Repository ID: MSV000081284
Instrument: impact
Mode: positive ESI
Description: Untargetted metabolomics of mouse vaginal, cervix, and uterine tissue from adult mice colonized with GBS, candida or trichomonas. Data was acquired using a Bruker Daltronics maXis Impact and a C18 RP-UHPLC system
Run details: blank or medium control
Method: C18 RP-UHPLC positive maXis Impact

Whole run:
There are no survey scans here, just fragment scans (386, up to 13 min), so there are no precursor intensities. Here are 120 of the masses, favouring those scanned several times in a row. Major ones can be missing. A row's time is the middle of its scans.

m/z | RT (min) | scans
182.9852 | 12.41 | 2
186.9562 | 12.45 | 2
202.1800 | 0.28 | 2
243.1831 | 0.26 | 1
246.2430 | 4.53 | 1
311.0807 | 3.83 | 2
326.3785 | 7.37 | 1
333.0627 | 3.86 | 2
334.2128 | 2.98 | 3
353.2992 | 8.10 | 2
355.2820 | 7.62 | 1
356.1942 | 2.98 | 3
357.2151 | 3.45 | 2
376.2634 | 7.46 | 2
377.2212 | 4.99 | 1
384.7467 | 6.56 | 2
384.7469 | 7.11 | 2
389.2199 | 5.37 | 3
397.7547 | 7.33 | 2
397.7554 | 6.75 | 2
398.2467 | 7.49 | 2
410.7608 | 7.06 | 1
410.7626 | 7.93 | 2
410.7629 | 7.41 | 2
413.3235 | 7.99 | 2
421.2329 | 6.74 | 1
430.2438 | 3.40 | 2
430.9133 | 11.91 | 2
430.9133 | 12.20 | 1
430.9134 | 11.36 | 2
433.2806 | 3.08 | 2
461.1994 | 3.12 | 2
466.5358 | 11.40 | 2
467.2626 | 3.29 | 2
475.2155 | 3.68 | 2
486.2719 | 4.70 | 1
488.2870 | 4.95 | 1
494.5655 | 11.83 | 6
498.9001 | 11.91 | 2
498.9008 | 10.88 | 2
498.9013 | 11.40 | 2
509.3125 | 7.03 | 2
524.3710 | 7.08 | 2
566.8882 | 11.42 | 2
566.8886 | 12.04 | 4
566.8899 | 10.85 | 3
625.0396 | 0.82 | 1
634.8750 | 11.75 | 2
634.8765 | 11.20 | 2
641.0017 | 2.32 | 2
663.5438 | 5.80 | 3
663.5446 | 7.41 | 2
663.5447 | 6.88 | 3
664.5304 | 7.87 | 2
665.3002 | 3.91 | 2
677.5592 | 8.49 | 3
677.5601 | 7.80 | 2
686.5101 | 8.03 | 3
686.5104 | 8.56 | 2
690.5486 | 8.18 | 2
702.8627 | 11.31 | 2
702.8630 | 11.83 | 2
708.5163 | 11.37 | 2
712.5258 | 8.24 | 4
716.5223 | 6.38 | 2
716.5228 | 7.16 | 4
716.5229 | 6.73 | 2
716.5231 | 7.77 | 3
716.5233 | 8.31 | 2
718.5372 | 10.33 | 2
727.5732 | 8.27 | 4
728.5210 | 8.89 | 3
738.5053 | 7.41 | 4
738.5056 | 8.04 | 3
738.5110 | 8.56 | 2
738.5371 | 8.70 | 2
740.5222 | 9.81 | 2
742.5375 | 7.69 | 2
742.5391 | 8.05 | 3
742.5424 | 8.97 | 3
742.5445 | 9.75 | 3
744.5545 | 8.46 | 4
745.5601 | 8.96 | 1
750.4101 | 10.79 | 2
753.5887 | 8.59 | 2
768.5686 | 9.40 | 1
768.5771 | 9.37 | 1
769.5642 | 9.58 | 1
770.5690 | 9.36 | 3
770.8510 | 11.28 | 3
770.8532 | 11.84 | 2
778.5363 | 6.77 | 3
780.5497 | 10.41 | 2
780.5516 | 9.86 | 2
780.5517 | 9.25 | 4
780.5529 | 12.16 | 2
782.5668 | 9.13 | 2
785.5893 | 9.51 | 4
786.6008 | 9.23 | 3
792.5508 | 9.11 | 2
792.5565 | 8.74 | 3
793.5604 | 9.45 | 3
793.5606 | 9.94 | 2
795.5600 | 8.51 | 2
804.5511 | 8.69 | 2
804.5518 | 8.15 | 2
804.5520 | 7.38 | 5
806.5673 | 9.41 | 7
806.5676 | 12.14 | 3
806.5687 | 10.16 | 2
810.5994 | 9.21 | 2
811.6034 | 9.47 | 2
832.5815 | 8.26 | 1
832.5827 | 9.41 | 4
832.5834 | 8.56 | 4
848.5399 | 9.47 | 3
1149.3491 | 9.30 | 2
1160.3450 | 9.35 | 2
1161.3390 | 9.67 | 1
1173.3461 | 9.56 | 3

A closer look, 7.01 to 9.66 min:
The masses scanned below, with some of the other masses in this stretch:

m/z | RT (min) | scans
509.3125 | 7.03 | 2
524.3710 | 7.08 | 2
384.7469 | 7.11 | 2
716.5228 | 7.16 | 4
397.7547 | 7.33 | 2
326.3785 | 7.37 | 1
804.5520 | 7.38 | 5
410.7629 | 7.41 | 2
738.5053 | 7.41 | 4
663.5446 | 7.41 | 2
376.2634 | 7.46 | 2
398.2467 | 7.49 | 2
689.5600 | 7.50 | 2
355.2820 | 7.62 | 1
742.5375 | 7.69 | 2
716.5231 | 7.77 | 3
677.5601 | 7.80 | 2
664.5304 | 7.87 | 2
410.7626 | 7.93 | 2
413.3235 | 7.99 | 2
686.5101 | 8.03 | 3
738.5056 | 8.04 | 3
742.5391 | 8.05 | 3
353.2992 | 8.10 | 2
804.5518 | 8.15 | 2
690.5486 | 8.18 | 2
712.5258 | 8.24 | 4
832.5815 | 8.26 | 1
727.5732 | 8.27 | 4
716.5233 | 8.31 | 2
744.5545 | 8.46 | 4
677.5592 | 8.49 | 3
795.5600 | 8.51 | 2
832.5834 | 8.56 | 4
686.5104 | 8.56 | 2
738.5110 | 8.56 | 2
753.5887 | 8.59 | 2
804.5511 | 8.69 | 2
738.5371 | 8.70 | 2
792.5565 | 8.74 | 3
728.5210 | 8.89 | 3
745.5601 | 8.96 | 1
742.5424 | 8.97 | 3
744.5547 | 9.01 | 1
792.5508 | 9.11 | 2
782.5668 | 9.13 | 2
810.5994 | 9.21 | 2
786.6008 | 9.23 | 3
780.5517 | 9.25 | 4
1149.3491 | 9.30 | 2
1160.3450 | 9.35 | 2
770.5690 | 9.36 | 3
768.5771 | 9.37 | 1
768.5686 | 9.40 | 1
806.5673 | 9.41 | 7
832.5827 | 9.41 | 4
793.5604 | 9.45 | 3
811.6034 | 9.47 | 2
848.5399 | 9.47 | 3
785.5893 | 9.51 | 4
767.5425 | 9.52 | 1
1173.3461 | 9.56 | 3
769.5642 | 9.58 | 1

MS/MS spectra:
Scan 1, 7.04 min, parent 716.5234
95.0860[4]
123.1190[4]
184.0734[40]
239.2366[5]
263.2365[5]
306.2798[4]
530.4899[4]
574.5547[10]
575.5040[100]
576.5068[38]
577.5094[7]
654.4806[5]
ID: Ion formula C39H75NO8P+; adduct and structure open. Estimated probability 1.00. Likely class: Glycerophospholipids.
Fragment ions: 95.0860: C7H11+; 239.2366: C16H31O+; 263.2365: C18H31O+; 306.2798: C20H36NO+; 574.5547: C38H72NO2+ (loss of CH3O6P); 575.5040: C37H67O4+ (loss of C2H8NO4P)

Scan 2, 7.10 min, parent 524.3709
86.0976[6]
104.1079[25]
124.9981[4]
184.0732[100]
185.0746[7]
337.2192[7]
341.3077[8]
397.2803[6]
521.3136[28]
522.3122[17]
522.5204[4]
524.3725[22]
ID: lysophosphatidylcholine; LPC 18:0; C26H54NO7P; [M+H]+. The spectrum gives chain length, not branching or attachment site.
Fragment ions: 86.0976: C5H12N+; 104.1079: C5H14NO+; 524.3725: C26H55NO7P+ precursor

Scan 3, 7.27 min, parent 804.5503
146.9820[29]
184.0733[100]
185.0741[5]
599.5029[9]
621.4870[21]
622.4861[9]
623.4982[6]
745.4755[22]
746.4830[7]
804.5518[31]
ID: Ion formula C44H80NNaO8P+; adduct and structure open. Estimated probability 0.98. Likely class: Glycerophospholipids.
Fragment ions: 146.9820: C2H5NaO4P+; 745.4755: C41H71NaO8P+ (loss of C3H9N); 804.5518: C44H80NNaO8P+ precursor

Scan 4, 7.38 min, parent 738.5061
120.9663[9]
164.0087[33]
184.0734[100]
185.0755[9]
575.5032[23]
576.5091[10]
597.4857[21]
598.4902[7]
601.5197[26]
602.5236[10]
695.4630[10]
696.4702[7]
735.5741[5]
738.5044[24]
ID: Ion formula C39H74NNaO8P+; adduct and structure open. Estimated probability 0.97. Likely class: Glycerophospholipids.
Fragment ions: 164.0087: C2H8NNaO4P+; 597.4857: C37H66NaO4+ (loss of C2H8NO4P); 601.5197: C37H70NaO4+ (loss of C2H4NO4P); 695.4630: C37H69NaO8P+ (loss of C2H5N); 738.5044: C39H74NNaO8P+ precursor

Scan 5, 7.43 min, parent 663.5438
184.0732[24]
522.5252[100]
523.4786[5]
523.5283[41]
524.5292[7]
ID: Ion formula C36H76N2O6P+; adduct and structure open. Estimated probability 0.96. Likely class: Organic phosphoric acids and derivatives.
Fragment ions: 522.5252: C34H68NO2+ (loss of C2H8NO4P)

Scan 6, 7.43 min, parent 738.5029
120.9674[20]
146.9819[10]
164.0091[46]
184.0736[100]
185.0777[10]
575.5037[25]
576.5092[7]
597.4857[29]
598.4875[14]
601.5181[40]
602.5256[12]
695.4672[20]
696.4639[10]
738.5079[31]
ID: Ion formula C39H74NNaO8P+; adduct and structure open. Estimated probability 0.96. Likely class: Glycerophospholipids.
Fragment ions: 146.9819: C2H5NaO4P+; 164.0091: C2H8NNaO4P+; 597.4857: C37H66NaO4+ (loss of C2H8NO4P); 601.5181: C37H70NaO4+ (loss of C2H4NO4P); 602.5256: C35H73NO4P+ (loss of C4HNaO4); 695.4672: C37H69NaO8P+ (loss of C2H5N); 738.5079: C39H74NNaO8P+ precursor

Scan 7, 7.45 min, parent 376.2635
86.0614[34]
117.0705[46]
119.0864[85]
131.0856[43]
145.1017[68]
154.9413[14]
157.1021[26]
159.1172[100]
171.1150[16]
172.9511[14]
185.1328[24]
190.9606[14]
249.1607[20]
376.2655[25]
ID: Ion formula C26H34NO+; adduct and structure open. Estimated probability 0.96.
Fragment ions: 117.0705: C9H9+; 119.0864: C9H11+; 131.0856: C10H11+; 145.1017: C11H13+; 157.1021: C12H13+; 159.1172: C12H15+; 185.1328: C14H17+ (loss of C12H17NO); 376.2655: C26H34NO+ precursor

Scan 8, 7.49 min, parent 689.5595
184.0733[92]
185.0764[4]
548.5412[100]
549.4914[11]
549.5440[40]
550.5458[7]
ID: Ion formula C38H78N2O6P+; adduct and structure open. Estimated probability 0.99. Likely class: Organic phosphoric acids and derivatives.
Fragment ions: 548.5412: C36H70NO2+ (loss of C2H8NO4P)

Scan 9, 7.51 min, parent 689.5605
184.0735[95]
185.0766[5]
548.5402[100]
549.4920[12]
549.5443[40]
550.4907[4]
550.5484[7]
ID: Ion formula C38H78N2O6P+; adduct and structure open. Estimated probability 0.99. Likely class: Organic phosphoric acids and derivatives.
Fragment ions: 548.5402: C36H70NO2+ (loss of C2H8NO4P)

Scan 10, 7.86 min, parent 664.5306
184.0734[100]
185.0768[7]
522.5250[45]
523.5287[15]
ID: Level 3: PC O-28:0 | C36H74NO7P | [M+H]+. Sum composition; the individual chains are not resolved.
Fragment ions: 522.5250: C34H68NO2+ (loss of C2H7O5P)

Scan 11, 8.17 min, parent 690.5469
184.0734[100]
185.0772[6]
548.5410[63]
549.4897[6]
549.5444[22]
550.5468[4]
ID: Level 3: PC O-30:1 | C38H76NO7P | [M+H]+. Only the total of carbons and double bonds is known.
Fragment ions: 548.5410: C36H70NO2+ (loss of C2H7O5P); 549.4897: C35H65O4+

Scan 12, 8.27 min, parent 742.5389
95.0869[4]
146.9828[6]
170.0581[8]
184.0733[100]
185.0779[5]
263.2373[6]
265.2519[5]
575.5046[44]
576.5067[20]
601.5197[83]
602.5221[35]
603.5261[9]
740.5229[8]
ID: Ion formula C41H77NO8P+; adduct and structure open. Estimated probability 0.99. Likely class: Glycerophospholipids.
Fragment ions: 170.0581: C4H13NO4P+; 263.2373: C18H31O+; 265.2519: C18H33O+; 575.5046: C37H67O4+ (loss of C4H10NO4P); 601.5197: C39H69O4+ (loss of C2H8NO4P)

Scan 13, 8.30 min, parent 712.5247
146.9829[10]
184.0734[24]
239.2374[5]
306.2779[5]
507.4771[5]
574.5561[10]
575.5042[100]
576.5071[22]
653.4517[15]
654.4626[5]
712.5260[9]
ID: Appears at about the same time as scan 11, and together they fit one molecule, C38H76NO7P, as [M+H]+ there and [M+Na]+ here. Going by this scan only: Best ion formula, uncertain: C40H75NO7P+. Estimated probability 0.51.
Fragment ions: 239.2374: C16H31O+; 306.2779: C20H36NO+; 507.4771: C33H63O3+; 574.5561: C38H72NO2+ (loss of C2H3O5P); 575.5042: C37H67O4+ (loss of C3H8NO3P); 653.4517: C37H66O7P+ (loss of C3H9N); 712.5260: C40H75NO7P+ precursor

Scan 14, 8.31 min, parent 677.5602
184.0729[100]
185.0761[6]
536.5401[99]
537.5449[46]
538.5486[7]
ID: Ion formula C37H78N2O6P+; adduct and structure open. Estimated probability 0.98. Likely class: Organic phosphoric acids and derivatives.
Fragment ions: 536.5401: C35H70NO2+ (loss of C2H8NO4P)

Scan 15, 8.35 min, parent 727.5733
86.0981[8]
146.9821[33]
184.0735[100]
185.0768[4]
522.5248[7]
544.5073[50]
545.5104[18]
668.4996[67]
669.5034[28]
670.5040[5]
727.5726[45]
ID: Ion formula C39H81N2NaO6P+; adduct and structure open. Estimated probability 0.92.
Fragment ions: 146.9821: C2H5NaO4P+; 522.5248: C34H68NO2+; 668.4996: C36H72NNaO6P+ (loss of C3H9N); 727.5726: C39H81N2NaO6P+ precursor

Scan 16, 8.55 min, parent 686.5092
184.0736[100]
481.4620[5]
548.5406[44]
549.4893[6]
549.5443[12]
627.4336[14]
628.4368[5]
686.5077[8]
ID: Best ion formula, uncertain: C36H74NNaO7P+. Estimated probability 0.59. Likely class: Glycerophospholipids.
Fragment ions: 481.4620: C31H61O3+; 548.5406: C34H71NNaO2+ (loss of C2H3O5P); 627.4336: C33H65NaO7P+ (loss of C3H9N); 686.5077: C36H74NNaO7P+ precursor

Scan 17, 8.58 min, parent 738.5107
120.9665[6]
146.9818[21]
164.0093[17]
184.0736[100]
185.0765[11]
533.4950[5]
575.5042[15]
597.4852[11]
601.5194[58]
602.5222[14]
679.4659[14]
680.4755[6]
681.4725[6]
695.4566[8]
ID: Best ion formula, uncertain: C41H73NO8P+. Estimated probability 0.74. Likely class: Glycerophospholipids.
Fragment ions: 533.4950: C35H65O3+; 575.5042: C37H67O4+ (loss of C4H6NO4P); 601.5194: C39H69O4+ (loss of C2H4NO4P); 679.4659: C39H68O7P+ (loss of C2H5NO)

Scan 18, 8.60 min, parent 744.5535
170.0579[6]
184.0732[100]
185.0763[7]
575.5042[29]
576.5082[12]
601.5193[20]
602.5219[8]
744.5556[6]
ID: Ion formula C41H79NO8P+; adduct and structure open. Estimated probability 0.99. Likely class: Glycerophospholipids.
Fragment ions: 170.0579: C4H13NO4P+; 575.5042: C37H67O4+ (loss of C4H12NO4P); 601.5193: C39H69O4+; 744.5556: C41H79NO8P+ precursor

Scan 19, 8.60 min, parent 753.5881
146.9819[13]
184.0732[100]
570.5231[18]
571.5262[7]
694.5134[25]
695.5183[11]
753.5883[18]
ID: Best ion formula, uncertain: C41H83N2NaO6P+. Estimated probability 0.81. Likely class: Sphingolipids.
Fragment ions: 146.9819: C2H5NaO4P+; 694.5134: C38H74NNaO6P+ (loss of C3H9N); 753.5883: C41H83N2NaO6P+ precursor

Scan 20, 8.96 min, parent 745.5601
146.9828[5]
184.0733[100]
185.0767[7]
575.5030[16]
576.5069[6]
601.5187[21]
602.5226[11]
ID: Best ion formula, uncertain: C41H79NO8P+.

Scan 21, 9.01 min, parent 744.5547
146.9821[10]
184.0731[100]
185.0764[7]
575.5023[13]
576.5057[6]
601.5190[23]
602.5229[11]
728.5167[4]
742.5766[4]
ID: Likely formula C41H78NO8P ([M+H]+, ion C41H79NO8P+). Estimated probability 0.95. Likely class: Glycerophospholipids.
Fragment ions: 575.5023: C37H67O4+ (loss of C4H12NO4P); 601.5190: C39H69O4+

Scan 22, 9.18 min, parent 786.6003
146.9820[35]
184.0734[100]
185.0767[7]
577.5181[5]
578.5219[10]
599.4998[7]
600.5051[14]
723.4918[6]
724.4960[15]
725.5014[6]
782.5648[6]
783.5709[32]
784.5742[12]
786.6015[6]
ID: Ion formula C44H85NO8P+; adduct and structure open. Estimated probability 0.99. Likely class: Glycerophospholipids.
Fragment ions: 577.5181: C37H69O4+; 786.6015: C44H85NO8P+ precursor

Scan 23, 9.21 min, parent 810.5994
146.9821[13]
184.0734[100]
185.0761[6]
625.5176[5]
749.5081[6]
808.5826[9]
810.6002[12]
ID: Likely formula C46H84NO8P ([M+H]+, ion C46H85NO8P+). Estimated probability 0.94. Likely class: Glycerophospholipids.

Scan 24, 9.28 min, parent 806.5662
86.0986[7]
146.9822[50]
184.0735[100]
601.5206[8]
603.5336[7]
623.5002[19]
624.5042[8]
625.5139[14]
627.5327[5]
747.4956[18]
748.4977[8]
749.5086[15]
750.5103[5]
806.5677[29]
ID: Likely formula C46H80NO8P ([M+H]+, ion C46H81NO8P+). Estimated probability 0.93. Likely class: Glycerophospholipids.
Fragment ions: 601.5206: C39H69O4+; 603.5336: C39H71O4+; 627.5327: C41H71O4+ (loss of C5H10NO4P); 747.4956: C43H72O8P+ (loss of C3H9N); 749.5086: C43H74O8P+ (loss of C3H7N); 806.5677: C46H81NO8P+ precursor

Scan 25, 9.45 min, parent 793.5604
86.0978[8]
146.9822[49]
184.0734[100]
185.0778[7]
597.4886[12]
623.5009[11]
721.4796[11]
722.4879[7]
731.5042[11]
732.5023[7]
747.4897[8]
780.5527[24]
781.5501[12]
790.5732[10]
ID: Best ion formula, uncertain: C45H79NO8P+. The selected precursor is its M+1 isotope peak. Estimated probability 0.56.

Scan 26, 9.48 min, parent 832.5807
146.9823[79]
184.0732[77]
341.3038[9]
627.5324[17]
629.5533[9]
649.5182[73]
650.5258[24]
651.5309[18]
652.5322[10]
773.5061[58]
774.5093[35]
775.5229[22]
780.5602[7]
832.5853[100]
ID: Best ion formula, uncertain: C46H84NNaO8P+. Estimated probability 0.61. Likely class: Glycerophospholipids.
Fragment ions: 146.9823: C2H5NaO4P+; 341.3038: C21H41O3+; 773.5061: C43H75NaO8P+ (loss of C3H9N); 774.5093: C42H74NNaO8P+ (loss of C4H10); 775.5229: C43H77NaO8P+ (loss of C3H7N); 780.5602: C44H79NO8P+ (loss of C2H5Na); 832.5853: C46H84NNaO8P+ precursor

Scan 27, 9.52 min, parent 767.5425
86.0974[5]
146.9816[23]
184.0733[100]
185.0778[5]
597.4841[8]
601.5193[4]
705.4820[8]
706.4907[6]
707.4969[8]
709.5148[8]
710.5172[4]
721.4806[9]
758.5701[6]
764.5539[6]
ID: A weak lead: SM 36:2;O2, C41H81N2O6P, [M+K]+. Estimated probability 0.51.
Fragment ions: 86.0974: C5H12N+; 706.4907: C39H74KNO5P+ (loss of C2H7NO)

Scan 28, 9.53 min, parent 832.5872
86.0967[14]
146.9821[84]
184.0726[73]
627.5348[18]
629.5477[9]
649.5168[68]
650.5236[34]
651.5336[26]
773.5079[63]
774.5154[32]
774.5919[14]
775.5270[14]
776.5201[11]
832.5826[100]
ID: Best ion formula, uncertain: C46H84NNaO8P+. Estimated probability 0.61. Likely class: Glycerophospholipids.
Fragment ions: 86.0967: C5H12N+; 146.9821: C2H5NaO4P+; 773.5079: C43H75NaO8P+ (loss of C3H9N); 774.5154: C43H76NaO8P+•; 775.5270: C43H77NaO8P+ (loss of C3H7N); 776.5201: C42H76NNaO8P+ (loss of C4H8); 832.5826: C46H84NNaO8P+ precursor

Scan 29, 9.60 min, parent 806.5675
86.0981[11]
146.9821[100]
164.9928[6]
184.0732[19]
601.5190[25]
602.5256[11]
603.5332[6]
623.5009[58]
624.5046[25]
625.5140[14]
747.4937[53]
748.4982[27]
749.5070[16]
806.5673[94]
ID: Best ion formula, uncertain: C44H82NNaO8P+. Estimated probability 0.74. Likely class: Glycerophospholipids.
Fragment ions: 146.9821: C2H5NaO4P+; 164.9928: C2H7NaO5P+; 747.4937: C41H73NaO8P+ (loss of C3H9N); 749.5070: C41H75NaO8P+ (loss of C3H7N); 806.5673: C44H82NNaO8P+ precursor

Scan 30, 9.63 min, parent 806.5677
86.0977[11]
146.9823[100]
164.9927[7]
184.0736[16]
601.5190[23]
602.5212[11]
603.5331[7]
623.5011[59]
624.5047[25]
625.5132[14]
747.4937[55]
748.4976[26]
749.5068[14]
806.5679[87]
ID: Best ion formula, uncertain: C44H82NNaO8P+. Estimated probability 0.74. Likely class: Glycerophospholipids.
Fragment ions: 86.0977: C5H12N+; 146.9823: C2H5NaO4P+; 164.9927: C2H7NaO5P+; 747.4937: C41H73NaO8P+ (loss of C3H9N); 749.5068: C41H75NaO8P+ (loss of C3H7N); 806.5679: C44H82NNaO8P+ precursor

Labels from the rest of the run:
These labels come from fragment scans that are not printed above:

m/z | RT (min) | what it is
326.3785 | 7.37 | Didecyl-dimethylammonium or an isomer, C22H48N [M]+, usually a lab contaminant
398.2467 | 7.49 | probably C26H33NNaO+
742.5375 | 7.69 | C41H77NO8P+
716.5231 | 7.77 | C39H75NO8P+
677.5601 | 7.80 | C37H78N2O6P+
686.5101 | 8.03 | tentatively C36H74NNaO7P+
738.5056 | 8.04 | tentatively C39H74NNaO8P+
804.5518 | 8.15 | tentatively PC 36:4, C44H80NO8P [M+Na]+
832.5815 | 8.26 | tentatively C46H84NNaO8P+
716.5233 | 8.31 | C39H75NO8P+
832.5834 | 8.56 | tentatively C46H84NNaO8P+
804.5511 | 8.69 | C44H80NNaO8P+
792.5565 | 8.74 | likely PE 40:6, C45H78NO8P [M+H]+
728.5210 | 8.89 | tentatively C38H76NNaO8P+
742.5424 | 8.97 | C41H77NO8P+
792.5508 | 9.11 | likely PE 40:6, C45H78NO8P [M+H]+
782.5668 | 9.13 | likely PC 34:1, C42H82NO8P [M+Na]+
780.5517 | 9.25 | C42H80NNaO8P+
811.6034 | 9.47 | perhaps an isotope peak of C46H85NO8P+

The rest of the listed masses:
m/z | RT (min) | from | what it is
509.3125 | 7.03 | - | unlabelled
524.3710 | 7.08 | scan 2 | LPC 18:0, C26H54NO7P [M+H]+
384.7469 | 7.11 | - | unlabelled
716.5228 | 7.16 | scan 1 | C39H75NO8P+
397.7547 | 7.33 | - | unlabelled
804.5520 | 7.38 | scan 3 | C44H80NNaO8P+
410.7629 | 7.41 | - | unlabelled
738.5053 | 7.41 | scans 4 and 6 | C39H74NNaO8P+
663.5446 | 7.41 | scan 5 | C36H76N2O6P+
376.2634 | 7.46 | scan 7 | C26H34NO+
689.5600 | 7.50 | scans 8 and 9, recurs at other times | C38H78N2O6P+ (perhaps background, or a peak's tail)
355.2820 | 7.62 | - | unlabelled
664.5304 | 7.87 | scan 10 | PC O-28:0, C36H74NO7P [M+H]+
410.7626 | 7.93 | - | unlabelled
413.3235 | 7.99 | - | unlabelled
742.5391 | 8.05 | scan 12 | C41H77NO8P+
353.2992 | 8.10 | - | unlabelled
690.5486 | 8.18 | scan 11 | PC O-30:1, C38H76NO7P [M+H]+
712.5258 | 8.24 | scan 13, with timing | tentatively C40H75NO7P+, though it may just be [M+Na]+ of the molecule that gives 690.5486 (PC O-30:1)
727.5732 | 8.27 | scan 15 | C39H81N2NaO6P+
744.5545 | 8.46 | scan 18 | C41H79NO8P+
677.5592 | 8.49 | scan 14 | C37H78N2O6P+
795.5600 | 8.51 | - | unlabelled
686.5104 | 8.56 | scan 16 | tentatively C36H74NNaO7P+
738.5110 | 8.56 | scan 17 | tentatively C41H73NO8P+
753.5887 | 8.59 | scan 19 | tentatively C41H83N2NaO6P+
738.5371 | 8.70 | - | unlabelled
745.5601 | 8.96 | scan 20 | perhaps an isotope peak of C41H79NO8P+
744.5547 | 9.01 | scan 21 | probably C41H78NO8P [M+H]+
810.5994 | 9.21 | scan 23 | probably C46H84NO8P [M+H]+
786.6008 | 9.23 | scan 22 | C44H85NO8P+
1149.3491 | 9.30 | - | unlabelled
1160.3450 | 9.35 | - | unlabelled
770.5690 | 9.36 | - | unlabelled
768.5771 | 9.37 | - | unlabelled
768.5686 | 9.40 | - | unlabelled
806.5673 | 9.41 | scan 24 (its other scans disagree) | probably C46H80NO8P [M+H]+
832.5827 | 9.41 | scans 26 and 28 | tentatively C46H84NNaO8P+
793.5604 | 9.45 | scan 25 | perhaps an isotope peak of C45H79NO8P+
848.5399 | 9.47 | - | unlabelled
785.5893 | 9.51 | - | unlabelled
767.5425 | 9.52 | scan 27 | tentatively SM 36:2;O2, C41H81N2O6P [M+K]+
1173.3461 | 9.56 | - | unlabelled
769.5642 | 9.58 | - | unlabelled